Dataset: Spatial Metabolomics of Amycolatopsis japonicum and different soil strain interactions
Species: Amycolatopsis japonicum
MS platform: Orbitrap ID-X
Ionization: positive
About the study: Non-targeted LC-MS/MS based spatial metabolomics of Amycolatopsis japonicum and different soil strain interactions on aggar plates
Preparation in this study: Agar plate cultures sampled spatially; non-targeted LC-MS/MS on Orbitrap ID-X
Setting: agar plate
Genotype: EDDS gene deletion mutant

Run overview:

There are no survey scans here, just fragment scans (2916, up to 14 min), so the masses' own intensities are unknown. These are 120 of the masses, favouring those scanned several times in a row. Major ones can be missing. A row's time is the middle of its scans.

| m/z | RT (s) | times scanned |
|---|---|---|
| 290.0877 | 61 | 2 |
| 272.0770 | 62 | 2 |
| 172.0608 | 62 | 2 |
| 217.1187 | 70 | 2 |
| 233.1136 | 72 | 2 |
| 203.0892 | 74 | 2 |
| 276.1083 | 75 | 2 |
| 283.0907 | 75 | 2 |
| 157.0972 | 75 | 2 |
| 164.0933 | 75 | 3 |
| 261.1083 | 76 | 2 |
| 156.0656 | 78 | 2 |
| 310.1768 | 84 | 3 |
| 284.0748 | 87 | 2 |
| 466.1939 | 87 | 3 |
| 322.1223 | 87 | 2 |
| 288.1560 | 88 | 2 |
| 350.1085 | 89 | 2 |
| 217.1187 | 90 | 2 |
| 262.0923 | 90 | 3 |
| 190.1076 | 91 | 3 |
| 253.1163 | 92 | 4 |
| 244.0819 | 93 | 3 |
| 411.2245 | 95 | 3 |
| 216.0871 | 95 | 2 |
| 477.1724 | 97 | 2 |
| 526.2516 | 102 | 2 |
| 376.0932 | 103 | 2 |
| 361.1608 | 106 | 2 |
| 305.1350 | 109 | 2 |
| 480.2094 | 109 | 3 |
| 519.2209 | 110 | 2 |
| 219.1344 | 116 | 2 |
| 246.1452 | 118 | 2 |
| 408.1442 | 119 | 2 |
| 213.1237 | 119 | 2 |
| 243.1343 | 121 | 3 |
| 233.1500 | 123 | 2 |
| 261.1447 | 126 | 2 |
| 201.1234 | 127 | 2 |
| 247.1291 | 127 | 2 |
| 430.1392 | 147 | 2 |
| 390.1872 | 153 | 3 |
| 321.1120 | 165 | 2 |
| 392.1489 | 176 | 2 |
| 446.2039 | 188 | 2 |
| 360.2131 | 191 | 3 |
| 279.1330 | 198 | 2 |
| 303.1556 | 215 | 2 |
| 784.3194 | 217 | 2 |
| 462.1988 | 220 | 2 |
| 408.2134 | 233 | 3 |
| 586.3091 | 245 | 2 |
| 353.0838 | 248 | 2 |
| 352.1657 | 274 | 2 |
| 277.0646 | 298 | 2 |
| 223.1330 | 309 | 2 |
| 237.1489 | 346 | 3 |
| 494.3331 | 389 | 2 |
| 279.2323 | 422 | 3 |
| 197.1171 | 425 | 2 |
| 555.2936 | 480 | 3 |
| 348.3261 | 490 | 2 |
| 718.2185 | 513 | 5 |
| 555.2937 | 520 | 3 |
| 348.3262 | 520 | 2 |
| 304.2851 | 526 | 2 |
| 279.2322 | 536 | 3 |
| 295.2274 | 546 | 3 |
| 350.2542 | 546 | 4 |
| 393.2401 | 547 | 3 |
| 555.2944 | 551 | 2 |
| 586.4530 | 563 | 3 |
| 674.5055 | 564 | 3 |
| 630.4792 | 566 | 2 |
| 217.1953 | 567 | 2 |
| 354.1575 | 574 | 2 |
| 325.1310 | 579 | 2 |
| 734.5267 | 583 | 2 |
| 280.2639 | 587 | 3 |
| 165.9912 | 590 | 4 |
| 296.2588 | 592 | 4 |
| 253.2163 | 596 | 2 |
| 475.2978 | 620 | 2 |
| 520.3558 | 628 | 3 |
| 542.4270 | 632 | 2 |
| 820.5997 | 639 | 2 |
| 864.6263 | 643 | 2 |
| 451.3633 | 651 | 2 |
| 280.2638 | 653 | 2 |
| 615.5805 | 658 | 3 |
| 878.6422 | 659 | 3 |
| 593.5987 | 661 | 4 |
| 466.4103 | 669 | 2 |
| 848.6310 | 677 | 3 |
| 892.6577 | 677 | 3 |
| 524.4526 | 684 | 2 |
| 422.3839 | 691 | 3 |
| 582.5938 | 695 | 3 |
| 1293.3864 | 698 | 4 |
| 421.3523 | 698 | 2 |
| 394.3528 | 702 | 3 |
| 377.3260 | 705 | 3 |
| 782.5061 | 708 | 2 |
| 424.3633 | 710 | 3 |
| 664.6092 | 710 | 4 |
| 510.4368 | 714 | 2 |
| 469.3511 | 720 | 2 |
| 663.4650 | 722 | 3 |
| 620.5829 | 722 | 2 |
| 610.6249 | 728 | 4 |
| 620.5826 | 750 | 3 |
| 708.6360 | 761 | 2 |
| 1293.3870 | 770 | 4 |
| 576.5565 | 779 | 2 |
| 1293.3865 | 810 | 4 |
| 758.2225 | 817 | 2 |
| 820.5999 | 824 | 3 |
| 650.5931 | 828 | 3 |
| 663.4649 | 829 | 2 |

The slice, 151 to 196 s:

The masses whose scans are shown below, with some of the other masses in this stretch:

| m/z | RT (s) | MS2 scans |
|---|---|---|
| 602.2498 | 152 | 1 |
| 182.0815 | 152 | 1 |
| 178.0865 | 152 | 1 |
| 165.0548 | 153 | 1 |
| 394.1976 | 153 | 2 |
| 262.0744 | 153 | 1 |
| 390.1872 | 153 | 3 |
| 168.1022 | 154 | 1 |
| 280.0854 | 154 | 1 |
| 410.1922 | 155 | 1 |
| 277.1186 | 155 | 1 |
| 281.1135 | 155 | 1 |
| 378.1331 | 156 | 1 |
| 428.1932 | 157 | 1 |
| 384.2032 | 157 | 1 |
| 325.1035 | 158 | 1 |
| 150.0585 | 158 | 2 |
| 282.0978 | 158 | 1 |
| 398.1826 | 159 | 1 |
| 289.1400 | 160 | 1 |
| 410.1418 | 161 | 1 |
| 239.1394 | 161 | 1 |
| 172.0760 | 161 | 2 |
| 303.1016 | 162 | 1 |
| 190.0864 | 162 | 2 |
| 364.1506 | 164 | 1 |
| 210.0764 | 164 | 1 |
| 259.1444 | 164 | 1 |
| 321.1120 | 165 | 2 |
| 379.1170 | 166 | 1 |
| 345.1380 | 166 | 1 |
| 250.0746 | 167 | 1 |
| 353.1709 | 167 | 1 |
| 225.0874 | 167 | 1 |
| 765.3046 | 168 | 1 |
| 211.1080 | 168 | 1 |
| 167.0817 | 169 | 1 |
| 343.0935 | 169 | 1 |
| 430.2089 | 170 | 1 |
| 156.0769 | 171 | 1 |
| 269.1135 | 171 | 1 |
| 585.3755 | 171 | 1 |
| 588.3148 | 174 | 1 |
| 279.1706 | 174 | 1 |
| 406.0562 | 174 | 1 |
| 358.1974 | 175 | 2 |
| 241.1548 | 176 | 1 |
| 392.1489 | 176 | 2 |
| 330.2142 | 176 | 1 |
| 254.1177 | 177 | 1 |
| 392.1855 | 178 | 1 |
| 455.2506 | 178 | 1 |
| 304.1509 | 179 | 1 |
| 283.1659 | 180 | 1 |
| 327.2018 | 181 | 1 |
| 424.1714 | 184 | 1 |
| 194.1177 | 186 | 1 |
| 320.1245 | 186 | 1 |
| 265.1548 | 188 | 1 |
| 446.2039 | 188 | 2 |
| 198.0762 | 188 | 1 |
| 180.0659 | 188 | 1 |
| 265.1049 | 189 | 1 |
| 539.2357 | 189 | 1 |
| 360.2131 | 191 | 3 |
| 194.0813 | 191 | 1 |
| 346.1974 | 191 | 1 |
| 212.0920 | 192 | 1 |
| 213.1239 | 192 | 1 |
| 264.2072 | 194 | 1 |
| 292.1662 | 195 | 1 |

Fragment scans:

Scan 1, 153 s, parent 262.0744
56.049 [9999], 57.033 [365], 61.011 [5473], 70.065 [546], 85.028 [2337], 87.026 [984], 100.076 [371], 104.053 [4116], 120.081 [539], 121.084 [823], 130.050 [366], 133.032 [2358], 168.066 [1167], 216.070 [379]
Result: Fragment formulas: 104.053 C4H10NS+, 61.011 C2H5S+, 56.049 C3H6N+. The ion is C10H16NO5S+. Likely class: Carboxylic acids and derivatives.
Possible structures for C10H15NO5S [M+H]+ (probability):
CSCCC(NC(=O)C1CCC(=O)O1)C(=O)O (in silico) (5%)
CSCCC(NC(=O)C1=COCCO1)C(=O)O (5%)
CSCCC(NC(=O)CCC(=O)C=O)C(=O)O (in silico) (4%)
something else (86%)

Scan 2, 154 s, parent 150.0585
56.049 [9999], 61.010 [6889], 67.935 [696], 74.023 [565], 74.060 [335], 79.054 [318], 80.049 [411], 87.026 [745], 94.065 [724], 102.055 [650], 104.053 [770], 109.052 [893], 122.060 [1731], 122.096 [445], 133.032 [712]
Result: Neutral losses: H3N (ammonia) to 133.032, CH2O2 (formic acid (or H2O + CO)) to 104.053, CH4S (methanethiol) to 102.055. Tentative: Methionine (C5H11NO2S, [M+H]+), CSCCC(N)C(=O)O, or a close isomer. Class: Carboxylic acids and derivatives.

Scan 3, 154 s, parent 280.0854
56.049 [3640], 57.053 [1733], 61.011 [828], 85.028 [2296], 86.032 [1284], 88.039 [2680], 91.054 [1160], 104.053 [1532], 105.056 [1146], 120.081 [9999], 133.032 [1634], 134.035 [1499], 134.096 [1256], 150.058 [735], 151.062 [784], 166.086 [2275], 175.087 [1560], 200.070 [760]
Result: Losses from the precursor: C6H8O6 to 104.053. Ion C10H18NO6S+, likely [M+H]+ of C10H17NO6S; structure open. Likely class: Carboxylic acids and derivatives. A better scan would help confirm this.
Possible structures for C10H17NO6S [M+H]+ (probability):
CSCCC(NC(=O)CCC(O)C(=O)O)C(=O)O (in silico) (16%)
something else (84%)

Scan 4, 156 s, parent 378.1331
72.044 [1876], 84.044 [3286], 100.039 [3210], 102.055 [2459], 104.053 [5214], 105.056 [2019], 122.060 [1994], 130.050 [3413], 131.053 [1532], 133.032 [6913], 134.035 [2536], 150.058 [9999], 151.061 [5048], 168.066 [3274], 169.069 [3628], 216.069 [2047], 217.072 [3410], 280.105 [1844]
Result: Assigned product ions: 150.058 C5H12NO2S+, 133.032 C5H9O2S+, 130.050 C5H8NO3+, 104.053 C4H10NS+. Ion C14H24N3O7S+, likely [M+H]+ of C14H23N3O7S; structure open. Likely class: Carboxylic acids and derivatives.
Possible structures for C14H23N3O7S [M+H]+ (probability):
CSCCC(NC(=O)CCC(NC(=O)CNC(C)=O)C(=O)O)C(=O)O (in silico) (19%)
something else (81%)

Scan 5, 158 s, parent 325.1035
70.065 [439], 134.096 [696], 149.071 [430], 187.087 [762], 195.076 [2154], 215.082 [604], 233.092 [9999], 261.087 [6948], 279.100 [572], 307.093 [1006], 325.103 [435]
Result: Peaks explained: 261.087 C13H13N2O4+, 233.092 C12H13N2O3+. Ion C14H17N2O7+, likely [M+H]+ of C14H16N2O7; structure open. Likely class: Carboxylic acids and derivatives.

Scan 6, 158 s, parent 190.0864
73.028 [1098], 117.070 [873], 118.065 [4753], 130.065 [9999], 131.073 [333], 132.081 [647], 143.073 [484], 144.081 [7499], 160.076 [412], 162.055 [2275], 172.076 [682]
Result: Peaks explained: 144.081 C10H10N+, 130.065 C9H8N+. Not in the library, but it fragments like Indolelactic acid (O=C(O)C(O)Cc1c[nH]c2ccccc12) offset by -15.9949 = -O. Ion C11H12NO2+, neutral C11H11NO2. The link is tentative.

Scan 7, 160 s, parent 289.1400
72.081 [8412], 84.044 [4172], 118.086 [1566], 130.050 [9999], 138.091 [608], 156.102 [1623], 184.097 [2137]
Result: Fragment formulas: 130.050 C5H8NO3+, 84.044 C4H6NO+, 72.081 C4H10N+. Ion C12H21N2O6+, likely [M+H]+ of C12H20N2O6; structure open. Likely class: Carboxylic acids and derivatives.
Possible structures for C12H20N2O6 [M+H]+ (probability):
CC(=O)NC(CCC(=O)NC(C(=O)O)C(C)C)C(=O)O (in silico) (22%)
something else (78%)

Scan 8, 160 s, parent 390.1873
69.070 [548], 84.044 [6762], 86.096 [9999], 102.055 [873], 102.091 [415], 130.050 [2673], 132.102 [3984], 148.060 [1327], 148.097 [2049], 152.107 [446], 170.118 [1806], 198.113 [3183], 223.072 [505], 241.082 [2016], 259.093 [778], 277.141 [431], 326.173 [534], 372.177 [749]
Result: Peaks explained: 198.113 C10H16NO3+, 132.102 C6H14NO2+, 86.096 C5H12N+, 84.044 C4H6NO+. Ion C16H28N3O8+, likely [M+H]+ of C16H27N3O8; structure open. Likely class: Carboxylic acids and derivatives.

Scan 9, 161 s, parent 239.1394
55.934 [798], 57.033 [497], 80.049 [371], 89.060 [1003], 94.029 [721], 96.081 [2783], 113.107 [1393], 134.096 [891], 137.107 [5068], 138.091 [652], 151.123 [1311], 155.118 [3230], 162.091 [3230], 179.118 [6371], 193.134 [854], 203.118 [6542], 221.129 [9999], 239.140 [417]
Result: Assigned product ions: 221.129 C12H17N2O2+, 203.118 C12H15N2O+, 179.118 C10H15N2O+, 137.107 C8H13N2+. Ion C12H19N2O3+, likely [M+H]+ of C12H18N2O3; structure open.
Possible structures for C12H18N2O3 [M+H]+ (probability):
CC(=O)NCCCCn1c(C=O)ccc1CO (11%)
3-[[(3S)-2-oxoazepan-3-yl]iminomethyl]pentane-2,4-dione, CC(=O)C(C=NC1CCCCNC1=O)C(C)=O (9%)
CC(=O)NCCCCCn1cccc1C(=O)O (in silico) (5%)
something else (75%)

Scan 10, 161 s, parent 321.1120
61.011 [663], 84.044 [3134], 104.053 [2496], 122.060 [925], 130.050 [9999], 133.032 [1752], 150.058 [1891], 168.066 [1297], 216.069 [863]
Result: Peaks explained: 130.050 C5H8NO3+, 84.044 C4H6NO+. Ion C12H21N2O6S+, likely [M+H]+ of C12H20N2O6S; structure open. Likely class: Carboxylic acids and derivatives.
Possible structures for C12H20N2O6S [M+H]+ (probability):
CSCCC(NC(=O)CCC(NC(C)=O)C(=O)O)C(=O)O (in silico) (22%)
something else (78%)

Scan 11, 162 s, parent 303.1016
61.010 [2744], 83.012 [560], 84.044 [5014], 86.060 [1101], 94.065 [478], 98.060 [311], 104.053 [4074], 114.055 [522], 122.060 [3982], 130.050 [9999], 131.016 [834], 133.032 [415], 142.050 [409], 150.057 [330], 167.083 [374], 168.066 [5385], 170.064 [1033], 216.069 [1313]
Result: Comes out with scan 10, and the two masses fit one molecule, C12H20N2O6S, as [M+H]+ there and [M+H-H2O]+ here. That would make the ion C12H19N2O5S+.

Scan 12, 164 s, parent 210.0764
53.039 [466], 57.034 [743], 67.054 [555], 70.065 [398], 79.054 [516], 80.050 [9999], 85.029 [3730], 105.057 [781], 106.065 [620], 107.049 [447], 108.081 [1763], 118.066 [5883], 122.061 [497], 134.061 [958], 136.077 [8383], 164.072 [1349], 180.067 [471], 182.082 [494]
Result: Fragment formulas: 118.066 C8H8N+, 85.029 C4H5O2+, 80.050 C5H6N+. The ion is C10H12NO4+.

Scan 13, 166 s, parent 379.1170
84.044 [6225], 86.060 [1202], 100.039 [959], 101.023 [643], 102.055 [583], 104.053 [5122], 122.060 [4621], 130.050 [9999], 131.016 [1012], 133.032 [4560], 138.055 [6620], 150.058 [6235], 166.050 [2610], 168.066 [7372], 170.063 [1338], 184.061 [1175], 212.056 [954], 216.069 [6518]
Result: Ion C14H23N2O8S+, likely [M+H]+ of C14H22N2O8S; structure open. Likely class: Carboxylic acids and derivatives.
Possible structures for C14H22N2O8S [M+H]+ (probability):
CSCCC(NC(=O)CCC(NC(=O)CCC(=O)O)C(=O)O)C(=O)O (in silico) (21%)
something else (79%)

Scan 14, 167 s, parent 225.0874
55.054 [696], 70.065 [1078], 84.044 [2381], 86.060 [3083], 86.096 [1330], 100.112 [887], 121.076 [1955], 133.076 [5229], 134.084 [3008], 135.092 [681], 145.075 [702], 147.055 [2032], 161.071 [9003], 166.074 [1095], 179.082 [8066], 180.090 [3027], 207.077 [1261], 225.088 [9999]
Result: Ion C10H13N2O4+, likely [M+H]+ of C10H12N2O4; structure open.
Possible structures for C10H12N2O4 [M+H]+ (probability):
3-[5-(2-carboxyethyl)pyrazin-2-yl]propanoic acid, O=C(O)CCc1cnc(CCC(=O)O)cn1 (41%)
something else (59%)

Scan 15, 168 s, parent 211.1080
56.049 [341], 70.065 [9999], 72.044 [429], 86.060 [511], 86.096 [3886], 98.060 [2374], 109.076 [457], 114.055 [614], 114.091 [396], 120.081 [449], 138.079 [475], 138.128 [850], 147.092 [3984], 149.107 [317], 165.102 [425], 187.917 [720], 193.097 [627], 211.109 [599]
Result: Assigned product ions: 147.092 C9H11N2+, 70.065 C4H8N+. The ion is C10H15N2O3+.

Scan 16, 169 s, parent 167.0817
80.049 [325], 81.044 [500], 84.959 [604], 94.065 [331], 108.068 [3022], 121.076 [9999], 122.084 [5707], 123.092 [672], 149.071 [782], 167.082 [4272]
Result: Fragment formulas: 149.071 C8H9N2O+, 123.092 C7H11N2+, 121.076 C7H9N2+. Ion C8H11N2O2+, likely [M+H]+ of C8H10N2O2; structure open.

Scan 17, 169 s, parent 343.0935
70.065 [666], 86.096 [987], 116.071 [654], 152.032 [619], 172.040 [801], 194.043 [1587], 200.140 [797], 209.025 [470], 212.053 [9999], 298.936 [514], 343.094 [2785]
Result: Appears at about the same time as scan 10, and together they fit one molecule, C12H20N2O6S, as [M+H]+ there and [M+Na]+ here. So this ion is probably C12H20N2NaO6S+.
Possible structures for C12H20N2O6S [M+Na]+ (probability):
CSCCC(NC(=O)CCC(NC(C)=O)C(=O)O)C(=O)O (in silico) (20%)
CSCCC(NC(=O)C(CCC(=O)O)NC(C)=O)C(=O)O (in silico) (3%)
something else (77%)

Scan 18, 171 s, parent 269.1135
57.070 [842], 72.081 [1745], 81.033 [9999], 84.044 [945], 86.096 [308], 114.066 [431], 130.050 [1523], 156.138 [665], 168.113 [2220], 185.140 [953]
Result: Peaks explained: 130.050 C5H8NO3+, 84.044 C4H6NO+, 81.033 C5H5O+, 72.081 C4H10N+, 57.070 C4H9+. Ion C12H17N2O5+, likely [M+H]+ of C12H16N2O5; structure open. Likely class: Carboxylic acids and derivatives.
Possible structures for C12H16N2O5 [M+H]+ (probability):
CC(=O)NC(CCC(=O)NCc1ccco1)C(=O)O (in silico) (20%)
something else (80%)

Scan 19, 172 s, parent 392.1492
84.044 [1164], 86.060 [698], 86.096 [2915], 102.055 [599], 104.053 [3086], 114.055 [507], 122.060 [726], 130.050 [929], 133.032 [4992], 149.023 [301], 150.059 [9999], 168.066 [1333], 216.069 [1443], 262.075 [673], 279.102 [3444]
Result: Peaks explained: 279.102 C10H19N2O5S+, 150.059 C5H12NO2S+, 133.032 C5H9O2S+. Ion C15H26N3O7S+, likely [M+H]+ of C15H25N3O7S; structure open. Likely class: Carboxylic acids and derivatives.
Possible structures for C15H25N3O7S [M+H]+ (probability):
CSCCC(NC(=O)CCC(NC(=O)C(C)NC(C)=O)C(=O)O)C(=O)O (in silico) (16%)
something else (84%)

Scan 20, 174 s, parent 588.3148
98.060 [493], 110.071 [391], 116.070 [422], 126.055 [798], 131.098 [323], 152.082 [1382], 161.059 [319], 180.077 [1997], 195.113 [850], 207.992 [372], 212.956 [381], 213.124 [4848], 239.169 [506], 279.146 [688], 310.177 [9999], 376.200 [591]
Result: By mass alone: 152.082 C7H10N3O+, 126.055 C6H8NO2+. Formula: undetermined. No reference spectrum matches.

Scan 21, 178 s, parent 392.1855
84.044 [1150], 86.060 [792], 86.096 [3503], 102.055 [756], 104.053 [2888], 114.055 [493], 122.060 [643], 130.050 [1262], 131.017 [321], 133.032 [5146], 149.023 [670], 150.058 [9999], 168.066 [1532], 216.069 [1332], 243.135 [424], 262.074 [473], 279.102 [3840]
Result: Fragment formulas: 150.058 C5H12NO2S+, 133.032 C5H9O2S+, 86.096 C5H12N+. Ion C16H30N3O6S+, likely [M+H]+ of C16H29N3O6S; structure open. Likely class: Carboxylic acids and derivatives.
Possible structures for C16H29N3O6S [M+H]+ (probability):
CCC(C)C(N)C(=O)NC(CCC(=O)NC(CCSC)C(=O)O)C(=O)O (in silico) (8%)
CSCCC(NC(=O)CCC(NC(=O)C(N)CC(C)C)C(=O)O)C(=O)O (in silico) (6%)
something else (86%)

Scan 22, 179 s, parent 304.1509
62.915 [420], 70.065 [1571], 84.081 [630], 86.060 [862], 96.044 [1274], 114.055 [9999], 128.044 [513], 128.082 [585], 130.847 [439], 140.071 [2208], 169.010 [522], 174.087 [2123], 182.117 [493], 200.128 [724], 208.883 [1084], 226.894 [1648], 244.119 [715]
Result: Peaks explained: 174.087 C6H12N3O3+, 140.071 C7H10NO2+, 114.055 C5H8NO2+. Ion C12H22N3O6+, likely [M+H]+ of C12H21N3O6; structure open.

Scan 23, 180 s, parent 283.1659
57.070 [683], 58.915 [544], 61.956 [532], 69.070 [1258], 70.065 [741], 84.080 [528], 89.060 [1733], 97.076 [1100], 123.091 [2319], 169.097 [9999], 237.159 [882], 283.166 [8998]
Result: Fragments: 237.159 C13H21N2O2+, 169.097 C8H13N2O2+, 123.091 C7H11N2+, 97.076 C5H9N2+, 70.065 C4H8N+, 69.070 C5H9+. The ion is C14H23N2O4+. Likely class: Carboxylic acids and derivatives.

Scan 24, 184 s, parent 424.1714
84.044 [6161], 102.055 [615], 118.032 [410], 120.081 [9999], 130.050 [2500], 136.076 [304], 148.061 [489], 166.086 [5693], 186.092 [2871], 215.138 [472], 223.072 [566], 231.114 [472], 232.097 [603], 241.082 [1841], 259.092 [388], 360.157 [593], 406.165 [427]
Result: Peaks explained: 166.086 C9H12NO2+, 120.081 C8H10N+, 84.044 C4H6NO+. Ion C19H26N3O8+, likely [M+H]+ of C19H25N3O8; structure open. Likely class: Carboxylic acids and derivatives.
Possible structures for C19H25N3O8 [M+H]+ (probability):
NC(CCC(=O)O)C(=O)NC(CCC(=O)NC(Cc1ccccc1)C(=O)O)C(=O)O (8%)
NC(CCC(=O)NC(Cc1ccccc1)C(=O)O)C(=O)NC(CCC(=O)O)C(=O)O (in silico) (3%)
something else (89%)

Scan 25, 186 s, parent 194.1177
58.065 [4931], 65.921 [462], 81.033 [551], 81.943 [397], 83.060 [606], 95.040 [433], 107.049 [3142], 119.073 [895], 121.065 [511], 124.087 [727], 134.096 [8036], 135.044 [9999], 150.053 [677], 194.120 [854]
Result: Fragments: 135.044 C8H7O2+, 134.096 C9H12N+, 121.065 C8H9O+, 107.049 C7H7O+, 81.033 C5H5O+, 58.065 C3H8N+. The ion is C11H16NO2+.

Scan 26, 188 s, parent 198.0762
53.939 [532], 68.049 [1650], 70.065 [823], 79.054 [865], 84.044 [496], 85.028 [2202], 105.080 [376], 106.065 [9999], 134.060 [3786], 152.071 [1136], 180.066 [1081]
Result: Assigned product ions: 134.060 C8H8NO+, 106.065 C7H8N+. Ion C9H12NO4+, likely [M+H]+ of C9H11NO4; structure open.
Possible structures for C9H11NO4 [M+H]+ (probability):
2-pyrrol-1-ylpentanedioic acid, O=C(O)CCC(C(=O)O)n1cccc1 (14%)
something else (86%)

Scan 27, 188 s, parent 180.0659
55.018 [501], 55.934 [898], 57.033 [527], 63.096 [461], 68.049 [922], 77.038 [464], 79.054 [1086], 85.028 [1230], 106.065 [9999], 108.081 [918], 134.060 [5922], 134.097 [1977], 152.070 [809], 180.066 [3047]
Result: Comes out with scan 26, and together they fit one molecule, C9H11NO4, as [M+H]+ there and [M+H-H2O]+ here. The ion is then C9H10NO3+.
Possible structures (probability):
2-pyrrol-1-ylpentanedioic acid, O=C(O)CCC(C(=O)O)n1cccc1 as [M+H-H2O]+ (21%)
8-oxo-6,7-dihydro-5H-indolizine-5-carboxylic acid, O=C1CCC(C(=O)O)n2cccc21 as [M+H]+ (3%)
something else (76%)

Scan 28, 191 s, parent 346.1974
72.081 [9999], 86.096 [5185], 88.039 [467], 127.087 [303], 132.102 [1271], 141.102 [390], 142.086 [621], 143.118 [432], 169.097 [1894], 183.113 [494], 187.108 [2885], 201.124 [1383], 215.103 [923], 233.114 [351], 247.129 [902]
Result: Fragment formulas: 187.108 C8H15N2O3+, 86.096 C5H12N+, 72.081 C4H10N+. Ion C15H28N3O6+, likely [M+H]+ of C15H27N3O6; structure open. Likely class: Polypeptides.
Possible structures for C15H27N3O6 [M+H]+ (probability):
Val-Asp-Ile, CCC(C)C(NC(=O)C(CC(=O)O)NC(=O)C(N)C(C)C)C(=O)O (9%)
Val-Asp-Leu, CC(C)CC(NC(=O)C(CC(=O)O)NC(=O)C(N)C(C)C)C(=O)O (7%)
something else (84%)

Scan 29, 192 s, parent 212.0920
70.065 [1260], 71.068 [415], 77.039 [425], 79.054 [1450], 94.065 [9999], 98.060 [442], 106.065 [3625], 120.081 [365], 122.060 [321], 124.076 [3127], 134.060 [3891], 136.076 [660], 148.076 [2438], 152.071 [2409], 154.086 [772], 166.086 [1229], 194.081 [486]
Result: Ion C10H14NO4+, likely [M+H]+ of C10H13NO4; structure open.
Possible structures for C10H13NO4 [M+H]+ (probability):
Cc1c(CCC(=O)O)c[nH]c1C(=O)CO (in silico) (8%)
3-[4-(carboxymethyl)-5-methyl-1H-pyrrol-3-yl]propanoic acid, Cc1[nH]cc(CCC(=O)O)c1CC(=O)O (8%)
3-[4-(2-carboxyethyl)-1H-pyrrol-3-yl]propanoic acid, O=C(O)CCc1c[nH]cc1CCC(=O)O (7%)
3-[5-(2-carboxyethyl)-1H-pyrrol-2-yl]propanoic acid, O=C(O)CCc1ccc(CCC(=O)O)[nH]1 (5%)
something else (72%)

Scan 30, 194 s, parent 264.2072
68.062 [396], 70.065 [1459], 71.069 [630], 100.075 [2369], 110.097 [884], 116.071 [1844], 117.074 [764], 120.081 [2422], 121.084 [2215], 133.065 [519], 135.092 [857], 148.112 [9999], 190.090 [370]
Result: Ranked ion formulas (unconfirmed): C15H26N3O+ 0.69. If right, neutral C15H25N3O, [M+H]+. If C15H26N3O+: fragments: 148.112 C10H14N+, 120.081 C8H10N+, 100.075 C5H10NO+. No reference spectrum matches.

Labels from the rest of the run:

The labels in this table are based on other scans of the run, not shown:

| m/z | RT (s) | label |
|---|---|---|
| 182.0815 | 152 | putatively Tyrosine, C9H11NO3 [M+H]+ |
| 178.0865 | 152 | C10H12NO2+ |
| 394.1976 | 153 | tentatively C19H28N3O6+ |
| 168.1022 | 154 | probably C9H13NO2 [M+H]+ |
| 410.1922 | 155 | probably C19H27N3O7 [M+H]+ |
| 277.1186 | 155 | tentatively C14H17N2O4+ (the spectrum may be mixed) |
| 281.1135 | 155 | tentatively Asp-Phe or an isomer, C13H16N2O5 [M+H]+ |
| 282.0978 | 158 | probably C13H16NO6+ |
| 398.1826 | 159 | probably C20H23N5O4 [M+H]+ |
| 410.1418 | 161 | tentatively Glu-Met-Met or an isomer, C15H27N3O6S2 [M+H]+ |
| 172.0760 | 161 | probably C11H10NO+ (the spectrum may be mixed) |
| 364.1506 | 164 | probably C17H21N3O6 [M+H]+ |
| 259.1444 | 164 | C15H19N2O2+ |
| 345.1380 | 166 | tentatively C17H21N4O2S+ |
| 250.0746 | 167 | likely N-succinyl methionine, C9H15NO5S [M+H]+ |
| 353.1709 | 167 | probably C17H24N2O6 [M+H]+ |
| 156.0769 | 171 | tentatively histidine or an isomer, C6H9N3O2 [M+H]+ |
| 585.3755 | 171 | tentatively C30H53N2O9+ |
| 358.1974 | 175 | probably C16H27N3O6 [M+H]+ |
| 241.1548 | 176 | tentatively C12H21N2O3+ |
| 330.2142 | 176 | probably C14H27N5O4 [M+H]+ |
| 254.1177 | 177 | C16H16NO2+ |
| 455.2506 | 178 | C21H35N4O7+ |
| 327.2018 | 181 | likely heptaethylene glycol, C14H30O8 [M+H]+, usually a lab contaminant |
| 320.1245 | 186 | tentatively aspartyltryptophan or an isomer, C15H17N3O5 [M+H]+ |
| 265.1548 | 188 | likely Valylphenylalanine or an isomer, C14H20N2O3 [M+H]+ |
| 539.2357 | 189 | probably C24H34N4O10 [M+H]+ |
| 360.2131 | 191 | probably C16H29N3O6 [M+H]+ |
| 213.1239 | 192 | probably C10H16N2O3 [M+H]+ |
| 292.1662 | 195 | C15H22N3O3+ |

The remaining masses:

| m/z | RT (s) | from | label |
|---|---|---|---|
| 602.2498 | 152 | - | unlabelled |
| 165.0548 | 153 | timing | probably [M+H-NH3]+ of the molecule that gives 182.0815 (putatively Tyrosine) |
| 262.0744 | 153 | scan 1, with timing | probably [M+H-H2O]+ of the molecule that gives 280.0854 (C10H17NO6S) |
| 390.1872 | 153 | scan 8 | probably C16H27N3O8 [M+H]+ |
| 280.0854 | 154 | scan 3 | probably C10H17NO6S [M+H]+ |
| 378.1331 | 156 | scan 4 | probably C14H23N3O7S [M+H]+ |
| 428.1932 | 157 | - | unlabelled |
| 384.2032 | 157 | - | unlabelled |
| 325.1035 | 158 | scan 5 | probably C14H16N2O7 [M+H]+ |
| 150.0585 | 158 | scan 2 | tentatively Methionine or an isomer, C5H11NO2S [M+H]+ |
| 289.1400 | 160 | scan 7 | probably C12H20N2O6 [M+H]+ |
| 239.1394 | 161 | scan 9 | probably C12H18N2O3 [M+H]+ |
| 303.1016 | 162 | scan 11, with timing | probably [M+H-H2O]+ of the molecule that gives 321.1120 (C12H20N2O6S) |
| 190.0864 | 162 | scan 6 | C11H12NO2+ |
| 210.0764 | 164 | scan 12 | C10H12NO4+ |
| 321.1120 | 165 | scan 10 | probably C12H20N2O6S [M+H]+ |
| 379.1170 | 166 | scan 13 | probably C14H22N2O8S [M+H]+ |
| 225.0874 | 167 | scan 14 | probably C10H12N2O4 [M+H]+ |
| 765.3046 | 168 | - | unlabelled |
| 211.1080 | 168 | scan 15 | C10H15N2O3+ |
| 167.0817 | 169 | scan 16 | probably C8H10N2O2 [M+H]+ |
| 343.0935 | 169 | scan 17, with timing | probably [M+Na]+ of the molecule that gives 321.1120 (C12H20N2O6S) |
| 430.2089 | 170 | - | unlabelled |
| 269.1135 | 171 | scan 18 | probably C12H16N2O5 [M+H]+ |
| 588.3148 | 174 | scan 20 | unlabelled |
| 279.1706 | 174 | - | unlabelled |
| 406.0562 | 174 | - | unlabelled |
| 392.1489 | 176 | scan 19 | probably C15H25N3O7S [M+H]+ |
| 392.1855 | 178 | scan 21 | probably C16H29N3O6S [M+H]+ |
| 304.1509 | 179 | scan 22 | probably C12H21N3O6 [M+H]+ |
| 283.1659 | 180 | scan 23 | C14H23N2O4+ |
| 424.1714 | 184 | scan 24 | probably C19H25N3O8 [M+H]+ |
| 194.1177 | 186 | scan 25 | C11H16NO2+ |
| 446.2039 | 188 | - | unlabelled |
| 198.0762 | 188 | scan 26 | probably C9H11NO4 [M+H]+ |
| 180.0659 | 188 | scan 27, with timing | probably [M+H-H2O]+ of the molecule that gives 198.0762 (C9H11NO4) |
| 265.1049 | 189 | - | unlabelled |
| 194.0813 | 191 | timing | probably [M+H-H2O]+ of the molecule that gives 212.0920 (C10H13NO4) |
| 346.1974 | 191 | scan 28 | probably C15H27N3O6 [M+H]+ |
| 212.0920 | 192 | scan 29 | probably C10H13NO4 [M+H]+ |
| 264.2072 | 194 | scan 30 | unlabelled |

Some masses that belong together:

- At 152 s, 2 masses probably come from one molecule, putatively Tyrosine (C9H11NO3): 182.0815 [M+H]+ and 165.0548 [M+H-NH3]+.
- At 154 s, 2 masses probably come from one molecule, C10H17NO6S: 280.0854 [M+H]+ and 262.0744 [M+H-H2O]+.
- At 165 s, 3 masses probably come from one molecule, C12H20N2O6S: 321.1120 [M+H]+, 343.0935 [M+Na]+ and 303.1016 [M+H-H2O]+.
- At 188 s, 2 masses probably come from one molecule, C9H11NO4: 198.0762 [M+H]+ and 180.0659 [M+H-H2O]+.
- At 192 s, 2 masses probably come from one molecule, C10H13NO4: 212.0920 [M+H]+ and 194.0813 [M+H-H2O]+.